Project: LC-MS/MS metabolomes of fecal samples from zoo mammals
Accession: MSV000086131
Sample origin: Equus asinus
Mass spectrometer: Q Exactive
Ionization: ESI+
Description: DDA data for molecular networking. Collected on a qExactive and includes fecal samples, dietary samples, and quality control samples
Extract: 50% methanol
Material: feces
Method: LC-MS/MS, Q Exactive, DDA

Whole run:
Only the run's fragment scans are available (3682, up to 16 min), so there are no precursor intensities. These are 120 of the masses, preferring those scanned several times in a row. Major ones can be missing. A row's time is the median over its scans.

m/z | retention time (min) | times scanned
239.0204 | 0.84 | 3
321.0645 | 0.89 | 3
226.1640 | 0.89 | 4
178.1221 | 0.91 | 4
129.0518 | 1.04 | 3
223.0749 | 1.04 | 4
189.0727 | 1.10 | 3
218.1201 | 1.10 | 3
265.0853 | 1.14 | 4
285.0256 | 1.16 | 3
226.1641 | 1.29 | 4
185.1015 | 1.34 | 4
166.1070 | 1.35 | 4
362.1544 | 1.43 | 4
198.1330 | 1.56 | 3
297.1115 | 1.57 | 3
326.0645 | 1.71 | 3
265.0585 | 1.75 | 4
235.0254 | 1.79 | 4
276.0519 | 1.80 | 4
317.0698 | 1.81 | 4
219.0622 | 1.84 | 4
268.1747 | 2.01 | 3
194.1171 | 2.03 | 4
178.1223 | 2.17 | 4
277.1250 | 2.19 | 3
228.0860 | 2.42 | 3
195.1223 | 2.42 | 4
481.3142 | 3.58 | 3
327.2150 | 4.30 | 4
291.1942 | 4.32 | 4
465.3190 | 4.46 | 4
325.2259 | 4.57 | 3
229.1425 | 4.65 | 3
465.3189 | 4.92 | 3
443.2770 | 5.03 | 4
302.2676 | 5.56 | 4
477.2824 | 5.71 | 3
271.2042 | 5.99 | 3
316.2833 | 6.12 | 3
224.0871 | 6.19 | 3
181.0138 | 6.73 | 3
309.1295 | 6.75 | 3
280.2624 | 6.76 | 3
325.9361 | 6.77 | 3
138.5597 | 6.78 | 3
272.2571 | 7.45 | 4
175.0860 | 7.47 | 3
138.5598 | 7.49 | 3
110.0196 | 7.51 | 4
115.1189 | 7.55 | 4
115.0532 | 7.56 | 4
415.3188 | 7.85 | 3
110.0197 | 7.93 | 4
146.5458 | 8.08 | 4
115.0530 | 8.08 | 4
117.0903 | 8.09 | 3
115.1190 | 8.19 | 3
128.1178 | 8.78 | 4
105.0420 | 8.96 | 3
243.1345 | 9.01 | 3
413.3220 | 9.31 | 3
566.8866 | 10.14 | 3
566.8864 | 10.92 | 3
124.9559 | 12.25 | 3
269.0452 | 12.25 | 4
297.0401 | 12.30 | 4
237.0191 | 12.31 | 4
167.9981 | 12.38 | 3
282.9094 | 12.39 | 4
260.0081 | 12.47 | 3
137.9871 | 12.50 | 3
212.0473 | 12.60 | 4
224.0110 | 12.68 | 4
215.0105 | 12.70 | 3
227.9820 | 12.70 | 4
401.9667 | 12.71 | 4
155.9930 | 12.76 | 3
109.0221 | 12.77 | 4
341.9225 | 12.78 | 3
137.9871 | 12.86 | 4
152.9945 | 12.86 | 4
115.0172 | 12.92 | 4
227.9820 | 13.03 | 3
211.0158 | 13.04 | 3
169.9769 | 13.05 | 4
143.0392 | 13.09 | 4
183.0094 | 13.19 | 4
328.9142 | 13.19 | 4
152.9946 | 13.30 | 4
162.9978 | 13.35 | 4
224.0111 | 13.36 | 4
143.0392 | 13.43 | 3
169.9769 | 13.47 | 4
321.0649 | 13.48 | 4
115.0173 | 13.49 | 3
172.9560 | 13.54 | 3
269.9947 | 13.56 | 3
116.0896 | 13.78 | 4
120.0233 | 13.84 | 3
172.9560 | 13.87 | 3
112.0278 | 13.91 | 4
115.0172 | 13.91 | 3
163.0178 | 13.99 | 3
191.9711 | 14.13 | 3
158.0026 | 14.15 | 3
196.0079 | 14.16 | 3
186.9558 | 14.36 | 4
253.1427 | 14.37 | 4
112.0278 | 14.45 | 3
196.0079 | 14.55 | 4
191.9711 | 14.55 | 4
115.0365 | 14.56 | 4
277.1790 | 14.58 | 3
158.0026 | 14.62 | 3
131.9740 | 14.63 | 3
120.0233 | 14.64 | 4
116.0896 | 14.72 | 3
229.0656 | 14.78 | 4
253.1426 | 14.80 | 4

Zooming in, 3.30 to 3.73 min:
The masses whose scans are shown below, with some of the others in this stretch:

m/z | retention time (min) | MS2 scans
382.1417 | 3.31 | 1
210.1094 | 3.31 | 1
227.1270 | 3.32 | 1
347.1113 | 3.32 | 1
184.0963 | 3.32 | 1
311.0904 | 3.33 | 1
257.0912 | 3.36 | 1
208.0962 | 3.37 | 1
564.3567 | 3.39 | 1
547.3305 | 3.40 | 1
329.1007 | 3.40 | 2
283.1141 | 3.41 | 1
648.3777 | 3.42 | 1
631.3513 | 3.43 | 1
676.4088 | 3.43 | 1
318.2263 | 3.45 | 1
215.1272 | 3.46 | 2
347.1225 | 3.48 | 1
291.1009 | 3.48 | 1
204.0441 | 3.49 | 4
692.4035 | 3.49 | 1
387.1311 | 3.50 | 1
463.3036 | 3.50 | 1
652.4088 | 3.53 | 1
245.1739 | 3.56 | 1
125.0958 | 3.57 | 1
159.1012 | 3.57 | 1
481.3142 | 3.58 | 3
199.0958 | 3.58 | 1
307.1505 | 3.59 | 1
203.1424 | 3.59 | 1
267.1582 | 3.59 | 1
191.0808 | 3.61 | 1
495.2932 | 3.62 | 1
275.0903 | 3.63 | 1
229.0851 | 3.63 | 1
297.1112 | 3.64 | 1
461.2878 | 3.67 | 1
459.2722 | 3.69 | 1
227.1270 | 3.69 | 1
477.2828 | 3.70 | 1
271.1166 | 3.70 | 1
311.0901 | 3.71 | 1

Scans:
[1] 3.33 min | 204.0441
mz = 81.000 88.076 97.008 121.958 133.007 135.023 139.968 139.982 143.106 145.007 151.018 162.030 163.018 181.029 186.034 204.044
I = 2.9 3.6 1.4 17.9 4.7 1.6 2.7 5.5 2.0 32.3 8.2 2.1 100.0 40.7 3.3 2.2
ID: Ion formula C14H6NO+; adduct and structure open. May be an in-source fragment. Estimated probability 0.98.

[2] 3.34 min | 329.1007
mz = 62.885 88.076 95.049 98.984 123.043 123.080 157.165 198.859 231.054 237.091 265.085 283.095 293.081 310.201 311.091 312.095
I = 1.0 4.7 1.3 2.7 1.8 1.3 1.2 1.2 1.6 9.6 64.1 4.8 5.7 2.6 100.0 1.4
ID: C18H17O6+; most likely C18H16O6 as [M+H]+. No structure assigned. Estimated probability 0.88.
Peak assignments:
- 237.091 C16H13O2+
- 265.085 C17H13O3+
- 293.081 C18H13O4+
- 311.091 C18H15O5+
Possible structures for C18H16O6 [M+H]+ (probability):
- 7% Americanin D, O=CC=Cc1cc(O)c2c(c1)C(CO)C(c1ccc(O)c(O)c1)O2
- 5% 2,4-bis(4-hydroxyphenyl)cyclobutane-1,3-dicarboxylic acid, O=C(O)C1C(c2ccc(O)cc2)C(C(=O)O)C1c1ccc(O)cc1
- 4% 3,4-bis(2-hydroxyphenyl)cyclobutane-1,2-dicarboxylic acid, O=C(O)C1C(C(=O)O)C(c2ccccc2O)C1c1ccccc1O
- 84% not listed

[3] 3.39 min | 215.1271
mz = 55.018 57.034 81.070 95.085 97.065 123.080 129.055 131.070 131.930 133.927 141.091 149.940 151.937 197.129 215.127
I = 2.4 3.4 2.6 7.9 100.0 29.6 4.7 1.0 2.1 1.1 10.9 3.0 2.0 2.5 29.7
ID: C11H19O4+; most likely C11H18O4 as [M+H]+. No structure assigned. Estimated probability 0.73.
Peak assignments:
- 95.085 C7H11+
- 97.065 C6H9O+
- 123.080 C8H11O+
- 129.055 C6H9O3+
- 141.091 C8H13O2+
- 215.127 C11H19O4+ (precursor)

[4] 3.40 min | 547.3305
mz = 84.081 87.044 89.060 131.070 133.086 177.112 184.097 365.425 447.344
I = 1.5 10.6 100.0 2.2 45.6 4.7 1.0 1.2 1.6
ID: Likely dodecaethylene glycol, OCCOCCOCCOCCOCCOCCOCCOCCOCCOCCOCCOCCO (C24H50O13, [M+H]+). Estimated probability 0.84.
Peak assignments:
- 87.044 C4H7O2+
- 89.060 C4H9O2+
- 133.086 C6H13O3+
- 177.112 C8H17O4+
Possible structures for C24H50O13 [M+H]+ (probability):
- 84% dodecaethylene glycol, OCCOCCOCCOCCOCCOCCOCCOCCOCCOCCOCCOCCO
- 16% not listed

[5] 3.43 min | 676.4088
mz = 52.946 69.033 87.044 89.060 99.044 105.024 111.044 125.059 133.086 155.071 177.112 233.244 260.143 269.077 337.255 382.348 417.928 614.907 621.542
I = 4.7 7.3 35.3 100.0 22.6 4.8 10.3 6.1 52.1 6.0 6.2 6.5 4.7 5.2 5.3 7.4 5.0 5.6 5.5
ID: Tentative composition C30H62NO15+. Estimated probability 0.59.
Peak assignments:
- 69.033 C4H5O+
- 87.044 C4H7O2+
- 89.060 C4H9O2+
- 99.044 C5H7O2+
- 111.044 C6H7O2+
- 125.059 C7H9O2+
- 133.086 C6H13O3+
- 155.071 C8H11O3+
- 177.112 C8H17O4+
- 260.143 C19H18N+
Possible structures for C30H58O15 [M+NH4]+ (probability):
- 12% CCOCCOCCOCCOCCOCCOC1COC2C(OCCOCCOCCOCCOCCOCCO)COC12 (in silico)
- 88% not listed

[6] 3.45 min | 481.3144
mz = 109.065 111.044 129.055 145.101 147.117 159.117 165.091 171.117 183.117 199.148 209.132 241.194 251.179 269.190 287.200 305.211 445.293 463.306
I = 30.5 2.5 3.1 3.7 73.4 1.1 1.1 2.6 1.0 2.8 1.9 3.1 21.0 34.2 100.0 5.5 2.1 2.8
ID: Ion formula C27H45O7+; adduct and structure open. Estimated probability 0.98. Class: Steroids and steroid derivatives.
Peak assignments:
- 109.065 C7H9O+
- 147.117 C11H15+
- 251.179 C19H23+
- 287.200 C19H27O2+
- 305.211 C19H29O3+

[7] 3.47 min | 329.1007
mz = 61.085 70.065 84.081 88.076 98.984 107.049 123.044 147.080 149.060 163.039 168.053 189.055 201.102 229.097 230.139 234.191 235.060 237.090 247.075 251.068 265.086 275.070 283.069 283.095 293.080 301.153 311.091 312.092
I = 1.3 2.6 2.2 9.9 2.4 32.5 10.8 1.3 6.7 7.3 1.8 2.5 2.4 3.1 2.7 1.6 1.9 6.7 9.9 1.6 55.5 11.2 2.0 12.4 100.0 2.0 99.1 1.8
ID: C18H17O6+; most likely C18H16O6 as [M+H]+. No structure assigned. Estimated probability 0.88.
Peak assignments:
- 107.049 C7H7O+
- 123.044 C7H7O2+
- 149.060 C9H9O2+
- 163.039 C9H7O3+
- 237.090 C16H13O2+
- 247.075 C17H11O2+
- 265.086 C17H13O3+
- 275.070 C18H11O3+
- 293.080 C18H13O4+
- 311.091 C18H15O5+
Possible structures for C18H16O6 [M+H]+ (probability):
- 7% Americanin D, O=CC=Cc1cc(O)c2c(c1)C(CO)C(c1ccc(O)c(O)c1)O2
- 5% 2,4-bis(4-hydroxyphenyl)cyclobutane-1,3-dicarboxylic acid, O=C(O)C1C(c2ccc(O)cc2)C(C(=O)O)C1c1ccc(O)cc1
- 4% 3,4-bis(2-hydroxyphenyl)cyclobutane-1,2-dicarboxylic acid, O=C(O)C1C(C(=O)O)C(c2ccccc2O)C1c1ccccc1O
- 84% not listed

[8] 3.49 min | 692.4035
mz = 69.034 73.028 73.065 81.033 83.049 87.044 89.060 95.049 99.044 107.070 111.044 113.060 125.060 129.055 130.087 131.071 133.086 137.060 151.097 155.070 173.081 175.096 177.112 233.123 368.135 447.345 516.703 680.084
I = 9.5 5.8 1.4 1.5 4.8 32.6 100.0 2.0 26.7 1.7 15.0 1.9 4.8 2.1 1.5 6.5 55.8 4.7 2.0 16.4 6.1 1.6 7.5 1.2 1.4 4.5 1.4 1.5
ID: C30H62NO16+; most likely C30H58O16 as [M+NH4]+. No structure assigned. Estimated probability 0.96.
Peak assignments:
- 69.034 C4H5O+
- 73.028 C3H5O2+
- 83.049 C5H7O+
- 87.044 C4H7O2+
- 89.060 C4H9O2+
- 99.044 C5H7O2+
- 111.044 C6H7O2+
- 125.060 C7H9O2+
- 131.071 C6H11O3+
- 133.086 C6H13O3+
- 137.060 C8H9O2+
- 155.070 C8H11O3+
- 173.081 C8H13O4+
- 177.112 C8H17O4+
- 447.345 C28H47O4+

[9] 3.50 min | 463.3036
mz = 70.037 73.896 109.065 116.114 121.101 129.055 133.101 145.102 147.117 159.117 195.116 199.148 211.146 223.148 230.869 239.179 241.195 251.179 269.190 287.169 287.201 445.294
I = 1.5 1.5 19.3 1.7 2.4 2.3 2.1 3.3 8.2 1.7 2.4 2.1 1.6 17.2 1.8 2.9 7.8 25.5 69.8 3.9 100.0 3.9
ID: Ion formula C27H43O6+; adduct and structure open. Estimated probability 1.00.
Peak assignments:
- 109.065 C7H9O+
- 147.117 C11H15+
- 223.148 C17H19+
- 241.195 C18H25+
- 251.179 C19H23+
- 269.190 C19H25O+
- 287.201 C19H27O2+

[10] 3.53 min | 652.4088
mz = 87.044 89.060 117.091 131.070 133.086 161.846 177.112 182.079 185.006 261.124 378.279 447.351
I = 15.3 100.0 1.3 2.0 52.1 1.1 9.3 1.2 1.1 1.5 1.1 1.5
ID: Level 3: C28H58O15 | [M+NH4]+ | HO-PEG14-OH or isomer | O(CCOCCO)CCOCCOCCOCCOCCOCCOCCOCCOCCOCCOCCOCCO.
Peak assignments:
- 87.044 C4H7O2+
- 89.060 C4H9O2+
- 117.091 C6H13O2+
- 131.070 C6H11O3+
- 133.086 C6H13O3+
- 177.112 C8H17O4+

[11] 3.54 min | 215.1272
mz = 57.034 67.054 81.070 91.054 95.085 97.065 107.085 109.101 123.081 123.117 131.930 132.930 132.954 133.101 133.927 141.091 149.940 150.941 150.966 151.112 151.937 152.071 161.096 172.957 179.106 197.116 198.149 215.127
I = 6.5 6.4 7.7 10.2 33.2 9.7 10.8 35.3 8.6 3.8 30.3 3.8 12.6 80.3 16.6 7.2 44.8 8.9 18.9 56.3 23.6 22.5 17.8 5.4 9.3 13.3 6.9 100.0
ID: C11H19O4+; most likely C11H18O4 as [M+H]+. No structure assigned. Estimated probability 0.96.
Peak assignments:
- 57.034 C3H5O+
- 67.054 C5H7+
- 81.070 C6H9+
- 91.054 C7H7+
- 95.085 C7H11+
- 97.065 C6H9O+
- 107.085 C8H11+
- 109.101 C8H13+
- 123.081 C8H11O+
- 123.117 C9H15+
- 133.101 C10H13+
- 141.091 C8H13O2+
- 151.112 C10H15O+
- 161.096 C11H13O+
- 179.106 C11H15O2+
- 197.116 C11H17O3+
- 215.127 C11H19O4+ (precursor)

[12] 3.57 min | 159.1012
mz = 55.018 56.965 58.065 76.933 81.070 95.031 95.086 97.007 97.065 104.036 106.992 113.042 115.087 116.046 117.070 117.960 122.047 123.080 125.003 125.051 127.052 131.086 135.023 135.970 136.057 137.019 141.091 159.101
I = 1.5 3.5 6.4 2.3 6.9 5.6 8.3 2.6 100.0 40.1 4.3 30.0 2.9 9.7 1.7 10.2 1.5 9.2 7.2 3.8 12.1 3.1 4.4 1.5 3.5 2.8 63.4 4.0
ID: C8H15O3+; most likely C8H14O3 as [M+H]+. No structure assigned. Estimated probability 0.93.
Peak assignments:
- 81.070 C6H9+
- 95.086 C7H11+
- 97.065 C6H9O+
- 123.080 C8H11O+
- 141.091 C8H13O2+
- 159.101 C8H15O3+ (precursor)

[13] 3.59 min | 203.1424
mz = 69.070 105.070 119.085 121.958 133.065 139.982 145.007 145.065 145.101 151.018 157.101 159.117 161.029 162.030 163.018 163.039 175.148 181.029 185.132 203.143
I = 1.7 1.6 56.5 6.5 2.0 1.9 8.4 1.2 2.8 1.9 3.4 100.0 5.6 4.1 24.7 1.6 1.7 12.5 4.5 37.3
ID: Ion formula C14H19O+; adduct and structure open. Estimated probability 0.99.
Peak assignments:
- 119.085 C9H11+
- 159.117 C12H15+
- 185.132 C14H17+
- 203.143 C14H19O+ (precursor)

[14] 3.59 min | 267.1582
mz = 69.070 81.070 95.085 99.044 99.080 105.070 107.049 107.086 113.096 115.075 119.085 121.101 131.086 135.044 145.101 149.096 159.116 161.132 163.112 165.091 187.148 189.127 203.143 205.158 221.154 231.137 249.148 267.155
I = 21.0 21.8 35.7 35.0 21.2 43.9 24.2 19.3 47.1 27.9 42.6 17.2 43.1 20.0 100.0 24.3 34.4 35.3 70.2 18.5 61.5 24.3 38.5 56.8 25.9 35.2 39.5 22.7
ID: Ion formula C15H23O4+; adduct and structure open. Estimated probability 1.00.
Peak assignments:
- 69.070 C5H9+
- 81.070 C6H9+
- 95.085 C7H11+
- 99.044 C5H7O2+
- 99.080 C6H11O+
- 105.070 C8H9+
- 107.049 C7H7O+
- 107.086 C8H11+
- 113.096 C7H13O+
- 115.075 C6H11O2+
- 119.085 C9H11+
- 121.101 C9H13+
- 131.086 C10H11+
- 135.044 C8H7O2+
- 145.101 C11H13+
- 149.096 C10H13O+
- 159.116 C12H15+
- 161.132 C12H17+
- 163.112 C11H15O+
- 165.091 C10H13O2+
- 187.148 C14H19+
- 189.127 C13H17O+
- 203.143 C14H19O+
- 205.158 C14H21O+
- 221.154 C14H21O2+
- 231.137 C15H19O2+
- 249.148 C15H21O3+

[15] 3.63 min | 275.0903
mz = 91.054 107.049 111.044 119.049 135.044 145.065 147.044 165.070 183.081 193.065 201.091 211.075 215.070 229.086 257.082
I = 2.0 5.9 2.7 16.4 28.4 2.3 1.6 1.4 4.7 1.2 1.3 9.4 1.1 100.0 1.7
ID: C15H15O5+; most likely C15H14O5 as [M+H]+. No structure assigned. Estimated probability 0.98.
Peak assignments:
- 107.049 C7H7O+
- 119.049 C8H7O+
- 135.044 C8H7O2+
- 183.081 C13H11O+
- 211.075 C14H11O2+
- 229.086 C14H13O3+

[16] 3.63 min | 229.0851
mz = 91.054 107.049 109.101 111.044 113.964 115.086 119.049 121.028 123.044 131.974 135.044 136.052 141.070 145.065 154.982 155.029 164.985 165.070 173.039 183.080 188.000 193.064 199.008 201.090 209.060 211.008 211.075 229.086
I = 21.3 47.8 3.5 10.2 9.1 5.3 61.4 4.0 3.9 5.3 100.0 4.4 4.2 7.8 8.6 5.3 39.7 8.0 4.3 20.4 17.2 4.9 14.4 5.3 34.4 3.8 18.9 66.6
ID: C14H12O3, [M+H]+: Resveratrol or an isomer (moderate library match). Oc1ccc(C=Cc2cc(O)cc(O)c2)cc1.
Peak assignments:
- 91.054 C7H7+
- 107.049 C7H7O+
- 111.044 C6H7O2+
- 119.049 C8H7O+
- 121.028 C7H5O2+
- 123.044 C7H7O2+
- 135.044 C8H7O2+
- 141.070 C11H9+
- 145.065 C10H9O+
- 165.070 C13H9+
- 183.080 C13H11O+
- 193.064 C14H9O+
- 201.090 C13H13O2+
- 211.075 C14H11O2+
- 229.086 C14H13O3+ (precursor)

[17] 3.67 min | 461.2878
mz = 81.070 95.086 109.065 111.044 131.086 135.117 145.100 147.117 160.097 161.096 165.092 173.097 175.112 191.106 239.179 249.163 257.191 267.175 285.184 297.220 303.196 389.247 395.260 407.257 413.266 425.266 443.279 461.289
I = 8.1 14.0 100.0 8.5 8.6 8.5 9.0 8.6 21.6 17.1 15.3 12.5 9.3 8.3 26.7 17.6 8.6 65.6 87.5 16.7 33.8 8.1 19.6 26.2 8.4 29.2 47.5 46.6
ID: Ion formula C27H41O6+; adduct and structure open. Estimated probability 1.00.
Peak assignments:
- 81.070 C6H9+
- 95.086 C7H11+
- 109.065 C7H9O+
- 111.044 C6H7O2+
- 131.086 C10H11+
- 135.117 C10H15+
- 145.100 C11H13+
- 147.117 C11H15+
- 161.096 C11H13O+
- 165.092 C10H13O2+
- 173.097 C12H13O+
- 175.112 C12H15O+
- 191.106 C12H15O2+
- 239.179 C18H23+
- 249.163 C19H21+
- 267.175 C19H23O+
- 285.184 C19H25O2+
- 303.196 C19H27O3+
- 389.247 C27H33O2+
- 407.257 C27H35O3+
- 443.279 C27H39O5+
- 461.289 C27H41O6+ (precursor)

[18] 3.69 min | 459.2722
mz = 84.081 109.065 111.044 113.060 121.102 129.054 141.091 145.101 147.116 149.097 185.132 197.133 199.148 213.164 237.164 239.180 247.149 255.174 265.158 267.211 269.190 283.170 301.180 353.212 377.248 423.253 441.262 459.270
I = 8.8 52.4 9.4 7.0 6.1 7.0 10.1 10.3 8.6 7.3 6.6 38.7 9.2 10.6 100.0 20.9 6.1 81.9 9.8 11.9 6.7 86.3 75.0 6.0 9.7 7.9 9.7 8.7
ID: Ion formula C27H39O6+; adduct and structure open. Estimated probability 0.98.
Peak assignments:
- 109.065 C7H9O+
- 111.044 C6H7O2+
- 113.060 C6H9O2+
- 121.102 C9H13+
- 129.054 C6H9O3+
- 141.091 C8H13O2+
- 145.101 C11H13+
- 147.116 C11H15+
- 149.097 C10H13O+
- 185.132 C14H17+
- 197.133 C15H17+
- 199.148 C15H19+
- 213.164 C16H21+
- 237.164 C18H21+
- 239.180 C18H23+
- 247.149 C19H19+
- 255.174 C18H23O+
- 265.158 C19H21O+
- 267.211 C20H27+
- 269.190 C19H25O+
- 283.170 C19H23O2+
- 301.180 C19H25O3+
- 353.212 C23H29O3+
- 377.248 C26H33O2+
- 423.253 C27H35O4+
- 441.262 C27H37O5+
- 459.270 C27H39O6+ (precursor)

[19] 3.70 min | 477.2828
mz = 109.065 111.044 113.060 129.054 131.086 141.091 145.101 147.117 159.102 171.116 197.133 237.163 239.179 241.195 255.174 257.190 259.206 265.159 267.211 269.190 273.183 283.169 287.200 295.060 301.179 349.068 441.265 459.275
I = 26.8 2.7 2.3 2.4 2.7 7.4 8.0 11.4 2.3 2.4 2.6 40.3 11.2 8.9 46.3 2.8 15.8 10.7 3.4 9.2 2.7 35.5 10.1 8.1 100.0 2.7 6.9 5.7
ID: Ion formula C27H41O7+; adduct and structure open. Estimated probability 0.99.
Peak assignments:
- 109.065 C7H9O+
- 141.091 C8H13O2+
- 145.101 C11H13+
- 147.117 C11H15+
- 237.163 C18H21+
- 239.179 C18H23+
- 241.195 C18H25+
- 255.174 C18H23O+
- 259.206 C18H27O+
- 269.190 C19H25O+
- 283.169 C19H23O2+
- 287.200 C19H27O2+
- 301.179 C19H25O3+
- 459.275 C27H39O6+

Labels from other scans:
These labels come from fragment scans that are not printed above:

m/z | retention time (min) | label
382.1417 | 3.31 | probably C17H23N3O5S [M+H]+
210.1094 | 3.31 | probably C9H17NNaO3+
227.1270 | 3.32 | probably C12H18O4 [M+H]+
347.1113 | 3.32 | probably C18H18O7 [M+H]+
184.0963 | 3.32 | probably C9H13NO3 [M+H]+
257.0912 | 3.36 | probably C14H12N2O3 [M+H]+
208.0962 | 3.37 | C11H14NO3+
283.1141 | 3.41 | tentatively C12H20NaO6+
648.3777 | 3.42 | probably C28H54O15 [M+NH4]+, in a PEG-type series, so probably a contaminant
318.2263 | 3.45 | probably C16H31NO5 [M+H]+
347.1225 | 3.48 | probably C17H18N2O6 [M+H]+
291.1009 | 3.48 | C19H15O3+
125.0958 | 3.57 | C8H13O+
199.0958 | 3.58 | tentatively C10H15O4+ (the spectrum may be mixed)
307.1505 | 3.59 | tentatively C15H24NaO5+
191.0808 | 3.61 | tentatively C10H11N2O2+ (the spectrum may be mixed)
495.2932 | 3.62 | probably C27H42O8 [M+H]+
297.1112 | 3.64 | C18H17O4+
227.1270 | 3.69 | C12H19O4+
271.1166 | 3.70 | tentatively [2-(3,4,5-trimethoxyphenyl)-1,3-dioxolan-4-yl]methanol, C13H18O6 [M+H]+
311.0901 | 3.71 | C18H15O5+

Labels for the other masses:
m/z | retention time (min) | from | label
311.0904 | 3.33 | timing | probably [M+H-2H2O]+ of the molecule that gives 347.1113 (C18H18O7)
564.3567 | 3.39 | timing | probably [M+NH4]+ of the molecule that gives 547.3305 (likely dodecaethylene glycol), usually a lab contaminant
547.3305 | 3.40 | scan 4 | likely dodecaethylene glycol, C24H50O13 [M+H]+, usually a lab contaminant
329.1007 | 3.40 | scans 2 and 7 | probably C18H16O6 [M+H]+
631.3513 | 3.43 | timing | probably [M+H]+ of the molecule that gives 648.3777 (C28H54O15), in a PEG-type series, so probably a contaminant
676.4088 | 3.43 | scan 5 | tentatively C30H62NO15+
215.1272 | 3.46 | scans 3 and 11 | probably C11H18O4 [M+H]+
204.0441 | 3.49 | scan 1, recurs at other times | probably C14H6NO+ (perhaps background, or a peak's tail)
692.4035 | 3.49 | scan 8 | probably C30H58O16 [M+NH4]+, in a PEG-type series, so probably a contaminant
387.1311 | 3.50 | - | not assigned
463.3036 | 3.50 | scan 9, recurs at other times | C27H43O6+ (perhaps background, or a peak's tail)
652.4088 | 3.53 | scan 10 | tentatively HO-PEG14-OH or an isomer, C28H58O15 [M+NH4]+, usually a lab contaminant
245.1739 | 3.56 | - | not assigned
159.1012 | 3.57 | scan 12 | probably C8H14O3 [M+H]+
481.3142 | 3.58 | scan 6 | C27H45O7+
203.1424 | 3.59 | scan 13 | C14H19O+
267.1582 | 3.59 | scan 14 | C15H23O4+
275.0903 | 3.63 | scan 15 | probably C15H14O5 [M+H]+
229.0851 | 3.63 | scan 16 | tentatively Resveratrol or an isomer, C14H12O3 [M+H]+
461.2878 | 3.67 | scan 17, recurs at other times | C27H41O6+ (perhaps background, or a peak's tail)
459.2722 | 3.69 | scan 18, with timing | probably [M+H-2H2O]+ of the molecule that gives 495.2932 (C27H42O8)
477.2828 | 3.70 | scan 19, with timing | probably [M+H-H2O]+ of the molecule that gives 495.2932 (C27H42O8)

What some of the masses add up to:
- At 3.32 min, 2 masses probably come from one molecule, C18H18O7: 347.1113 [M+H]+ and 311.0904 [M+H-2H2O]+.
- At 3.40 min, 2 masses probably come from one molecule, likely dodecaethylene glycol (C24H50O13), usually a lab contaminant: 547.3305 [M+H]+ and 564.3567 [M+NH4]+.
- At 3.42 min, 2 masses probably come from one molecule, C28H54O15, in a PEG-type series, so probably a contaminant: 648.3777 [M+NH4]+ and 631.3513 [M+H]+.
- At 3.62 min, 3 masses probably come from one molecule, C27H42O8: 495.2932 [M+H]+, 477.2828 [M+H-H2O]+ and 459.2722 [M+H-2H2O]+.